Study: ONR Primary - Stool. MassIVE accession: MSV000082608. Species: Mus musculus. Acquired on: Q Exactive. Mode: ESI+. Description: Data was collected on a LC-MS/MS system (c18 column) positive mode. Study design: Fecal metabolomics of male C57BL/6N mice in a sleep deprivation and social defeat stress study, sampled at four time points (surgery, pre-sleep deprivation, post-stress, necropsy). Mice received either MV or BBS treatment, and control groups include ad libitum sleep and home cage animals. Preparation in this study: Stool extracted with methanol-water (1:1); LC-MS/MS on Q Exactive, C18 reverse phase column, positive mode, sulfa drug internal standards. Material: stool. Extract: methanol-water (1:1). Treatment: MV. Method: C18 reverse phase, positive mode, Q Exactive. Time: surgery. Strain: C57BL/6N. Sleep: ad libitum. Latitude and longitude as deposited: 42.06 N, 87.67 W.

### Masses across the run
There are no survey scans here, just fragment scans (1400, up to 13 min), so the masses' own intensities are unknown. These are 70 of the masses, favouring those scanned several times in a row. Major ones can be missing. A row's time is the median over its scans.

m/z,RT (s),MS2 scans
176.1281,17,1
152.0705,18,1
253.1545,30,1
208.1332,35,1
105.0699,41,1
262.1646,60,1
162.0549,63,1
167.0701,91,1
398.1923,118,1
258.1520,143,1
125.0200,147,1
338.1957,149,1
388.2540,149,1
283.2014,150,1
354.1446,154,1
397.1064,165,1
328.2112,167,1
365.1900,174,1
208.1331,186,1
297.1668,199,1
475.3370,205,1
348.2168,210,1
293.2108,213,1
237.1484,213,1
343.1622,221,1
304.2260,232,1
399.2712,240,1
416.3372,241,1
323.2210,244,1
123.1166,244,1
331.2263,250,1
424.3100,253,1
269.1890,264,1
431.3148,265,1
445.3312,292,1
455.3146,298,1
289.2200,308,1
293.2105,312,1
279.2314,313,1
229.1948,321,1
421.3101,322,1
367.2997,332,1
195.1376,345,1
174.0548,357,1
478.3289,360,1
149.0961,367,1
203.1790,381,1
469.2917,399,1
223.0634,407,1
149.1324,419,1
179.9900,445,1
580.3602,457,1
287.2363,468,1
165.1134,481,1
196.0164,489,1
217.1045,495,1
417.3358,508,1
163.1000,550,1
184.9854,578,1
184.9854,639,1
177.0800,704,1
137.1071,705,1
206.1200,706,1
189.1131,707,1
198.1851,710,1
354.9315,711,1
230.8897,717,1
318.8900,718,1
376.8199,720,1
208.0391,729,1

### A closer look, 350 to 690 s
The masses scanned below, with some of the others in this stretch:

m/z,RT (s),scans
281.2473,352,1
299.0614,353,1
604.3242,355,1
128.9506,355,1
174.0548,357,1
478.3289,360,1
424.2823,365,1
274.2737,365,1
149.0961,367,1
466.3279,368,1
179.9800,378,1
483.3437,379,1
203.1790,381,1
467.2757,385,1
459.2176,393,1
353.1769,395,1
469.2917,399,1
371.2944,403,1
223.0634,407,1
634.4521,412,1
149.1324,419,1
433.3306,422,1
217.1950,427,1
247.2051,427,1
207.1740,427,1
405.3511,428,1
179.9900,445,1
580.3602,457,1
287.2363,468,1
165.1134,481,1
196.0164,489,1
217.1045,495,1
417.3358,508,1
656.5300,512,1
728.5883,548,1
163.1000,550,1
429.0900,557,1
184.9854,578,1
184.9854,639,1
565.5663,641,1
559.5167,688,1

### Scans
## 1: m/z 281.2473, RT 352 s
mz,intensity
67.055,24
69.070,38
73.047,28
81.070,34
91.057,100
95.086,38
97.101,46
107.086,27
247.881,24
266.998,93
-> Ion formula C18H33O2+; adduct and structure open. A better scan would help confirm this.

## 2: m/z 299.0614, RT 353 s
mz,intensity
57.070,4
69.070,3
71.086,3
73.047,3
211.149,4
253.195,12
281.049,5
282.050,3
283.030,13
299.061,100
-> Likely metal adduct ion. A better scan would help confirm this.

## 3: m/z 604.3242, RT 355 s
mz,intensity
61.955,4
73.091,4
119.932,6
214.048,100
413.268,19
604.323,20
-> Likely formula C34H47NO7 ([M+Na]+, ion C34H47NNaO7+). A better scan would help confirm this.
Possible structures for C34H47NO7 [M+Na]+ (probability): CC(CCC(=O)O)C1CCC2C3C(O)CC4CC(OC(=O)CC5C(=O)Nc6ccccc65)CCC4(C)C3CC(O)C12C (in silico) (0.14) | none of these (0.86)
Peak assignments: 214.048 C10H9NNaO3+ | 604.323 precursor

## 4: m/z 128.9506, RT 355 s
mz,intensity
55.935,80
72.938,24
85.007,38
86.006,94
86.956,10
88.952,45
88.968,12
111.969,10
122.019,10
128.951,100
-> Likely inorganic or metal-containing ion.

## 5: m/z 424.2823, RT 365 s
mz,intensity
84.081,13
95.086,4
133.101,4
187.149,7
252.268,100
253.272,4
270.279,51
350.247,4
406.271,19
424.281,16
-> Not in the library, but it fragments like LPE O-16:1 offset by -14.0157 = -CH2. 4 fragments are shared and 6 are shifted. That gives C20H42NO6P ([M+H]+). Reads as one CH2 fewer (demethylated form or lower homolog). The formula is firmer than the structure.
Peak assignments: 84.081 C5H10N+ | 95.086 C7H11+ | 252.268 C17H34N+ (loss of C3H9O6P) | 270.279 C17H36NO+ (loss of C3H7O5P) | 350.247 C17H37NO4P+ (loss of C3H6O2) | 406.271 C20H41NO5P+ (loss of H2O) | 424.281 precursor

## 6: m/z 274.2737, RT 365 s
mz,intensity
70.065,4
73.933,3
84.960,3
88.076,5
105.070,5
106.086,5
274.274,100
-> Ion formula C16H36NO2+; adduct and structure open.
Peak assignments: 70.065 C4H8N+ | 88.076 C4H10NO+ (loss of C12H26O) | 106.086 C4H12NO2+ (loss of C12H24) | 274.274 precursor

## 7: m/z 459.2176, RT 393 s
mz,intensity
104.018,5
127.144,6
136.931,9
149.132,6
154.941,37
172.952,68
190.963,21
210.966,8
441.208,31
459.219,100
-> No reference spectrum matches. No confident formula. Neutral losses: H2O to 441.208. Low-mass fragments fit 149.132 C11H17+.

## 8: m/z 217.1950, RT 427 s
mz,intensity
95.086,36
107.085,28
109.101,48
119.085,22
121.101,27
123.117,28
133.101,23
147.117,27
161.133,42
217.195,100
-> Ion formula C16H25+; adduct and structure open.
Peak assignments: 95.086 C7H11+ (loss of C9H14) | 107.085 C8H11+ (loss of C8H14) | 109.101 C8H13+ (loss of C8H12) | 119.085 C9H11+ (loss of C7H14) | 121.101 C9H13+ (loss of C7H12) | 123.117 C9H15+ (loss of C7H10) | 133.101 C10H13+ (loss of C6H12) | 147.117 C11H15+ (loss of C5H10) | 161.133 C12H17+ (loss of C4H8) | 217.195 precursor

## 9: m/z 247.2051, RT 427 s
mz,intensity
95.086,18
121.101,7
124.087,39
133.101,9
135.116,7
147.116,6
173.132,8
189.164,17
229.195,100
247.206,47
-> Ion formula C17H27O+; adduct and structure open.
Possible structures for C17H26O [M+H]+ (probability): CC(=O)CC1(C)C2CC3(CC=C2C)C(C)CCC13 (0.13) | CCC=CCC=CCC=CCC=CCCC(C)=O (in silico) (0.03) | none of these (0.84)
Peak assignments: 95.086 C7H11+ (loss of C10H16O) | 121.101 C9H13+ (loss of C8H14O) | 133.101 C10H13+ (loss of C7H14O) | 135.116 C10H15+ (loss of C7H12O) | 147.116 C11H15+ (loss of C6H12O) | 173.132 C13H17+ (loss of C4H10O) | 189.164 C14H21+ (loss of C3H6O) | 229.195 C17H25+ (loss of H2O) | 247.206 precursor

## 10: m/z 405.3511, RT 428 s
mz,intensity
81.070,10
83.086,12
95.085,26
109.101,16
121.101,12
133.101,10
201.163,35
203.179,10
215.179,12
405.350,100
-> Ion formula C30H45+; adduct and structure open.
Peak assignments: 81.070 C6H9+ | 83.086 C6H11+ | 95.085 C7H11+ | 109.101 C8H13+ | 121.101 C9H13+ | 133.101 C10H13+ | 201.163 C15H21+ | 203.179 C15H23+ | 215.179 C16H23+ (loss of C14H22) | 405.350 precursor

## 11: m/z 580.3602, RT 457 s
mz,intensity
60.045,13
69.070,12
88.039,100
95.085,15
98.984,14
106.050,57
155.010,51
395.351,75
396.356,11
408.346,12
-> Tentatively the lipid LPS 22:1 (C28H54NO9P, [M+H]+).
Peak assignments: 60.045 C2H6NO+ | 69.070 C5H9+ | 88.039 C3H6NO2+ | 95.085 C7H11+ | 98.984 H4O4P+ | 106.050 C3H8NO3+ | 155.010 C3H8O5P+ | 395.351 C25H47O3+ (loss of C3H8NO6P) | 408.346 C25H46NO3+ (loss of C3H9O6P)

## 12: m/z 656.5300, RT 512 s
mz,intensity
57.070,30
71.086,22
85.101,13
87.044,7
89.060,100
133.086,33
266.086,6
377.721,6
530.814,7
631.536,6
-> Tentatively CCCCCCCCCCCCCCCCOCCOCCOCCOCCOCCOCCOCCOCCOCCO or a related isomer (C34H70O10, [M+NH4]+). Likely class: Organooxygen compounds.
Peak assignments: 57.070 C4H9+ | 71.086 C5H11+ | 85.101 C6H13+ | 87.044 C4H7O2+

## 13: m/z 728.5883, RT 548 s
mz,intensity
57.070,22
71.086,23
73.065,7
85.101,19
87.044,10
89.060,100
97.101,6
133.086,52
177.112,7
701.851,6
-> Tentatively CCCCCCCCCCCCCCCCCCOCCOCCOCCOCCOCCOCCOCCOCCOCCOCCO or a related isomer (C38H78O11, [M+NH4]+). Likely class: Organooxygen compounds.
Peak assignments: 57.070 C4H9+ | 71.086 C5H11+ | 73.065 C4H9O+ | 85.101 C6H13+ | 87.044 C4H7O2+ | 97.101 C7H13+

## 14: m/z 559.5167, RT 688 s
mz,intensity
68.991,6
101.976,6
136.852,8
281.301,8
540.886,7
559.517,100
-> Ion formula C34H68N2NaO2+; adduct and structure open. This ion alone may not settle the call.

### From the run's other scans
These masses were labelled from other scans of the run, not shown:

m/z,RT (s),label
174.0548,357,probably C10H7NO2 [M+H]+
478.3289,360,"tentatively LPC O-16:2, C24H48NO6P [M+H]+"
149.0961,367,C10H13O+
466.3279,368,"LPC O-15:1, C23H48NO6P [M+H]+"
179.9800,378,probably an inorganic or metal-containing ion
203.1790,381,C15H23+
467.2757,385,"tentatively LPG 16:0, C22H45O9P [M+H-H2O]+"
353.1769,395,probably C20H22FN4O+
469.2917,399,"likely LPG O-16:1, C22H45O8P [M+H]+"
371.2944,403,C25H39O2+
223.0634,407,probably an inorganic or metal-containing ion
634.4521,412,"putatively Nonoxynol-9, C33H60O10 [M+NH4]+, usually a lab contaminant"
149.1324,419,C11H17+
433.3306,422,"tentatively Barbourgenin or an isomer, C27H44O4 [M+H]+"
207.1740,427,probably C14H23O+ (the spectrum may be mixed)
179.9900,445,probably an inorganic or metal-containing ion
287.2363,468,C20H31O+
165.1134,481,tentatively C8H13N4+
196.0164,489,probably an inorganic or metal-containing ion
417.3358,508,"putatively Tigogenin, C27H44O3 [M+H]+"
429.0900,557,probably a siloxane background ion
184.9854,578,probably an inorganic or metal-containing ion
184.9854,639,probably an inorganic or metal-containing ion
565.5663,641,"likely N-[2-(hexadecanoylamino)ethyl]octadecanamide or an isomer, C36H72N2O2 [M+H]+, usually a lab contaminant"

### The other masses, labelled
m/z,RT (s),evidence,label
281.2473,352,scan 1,probably C18H33O2+
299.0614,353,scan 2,probably a metal adduct ion
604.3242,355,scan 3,probably C34H47NO7 [M+Na]+
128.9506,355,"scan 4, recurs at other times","probably an inorganic or metal-containing ion (perhaps background, or a peak's tail)"
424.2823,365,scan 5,probably C20H42NO6P [M+H]+
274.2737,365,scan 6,C16H36NO2+
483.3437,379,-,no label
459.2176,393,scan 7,no label
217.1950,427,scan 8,C16H25+
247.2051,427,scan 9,C17H27O+
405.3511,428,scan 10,C30H45+
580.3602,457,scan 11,"tentatively LPS 22:1, C28H54NO9P [M+H]+"
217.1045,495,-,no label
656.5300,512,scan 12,"tentatively CCCCCCCCCCCCCCCCOCCOCCOCCOCCOCCOCCOCCOCCOCCO or an isomer, C34H70O10 [M+NH4]+, usually a lab contaminant"
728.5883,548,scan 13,"tentatively CCCCCCCCCCCCCCCCCCOCCOCCOCCOCCOCCOCCOCCOCCOCCOCCO or an isomer, C38H78O11 [M+NH4]+, usually a lab contaminant"
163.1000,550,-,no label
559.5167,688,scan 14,probably C34H68N2NaO2+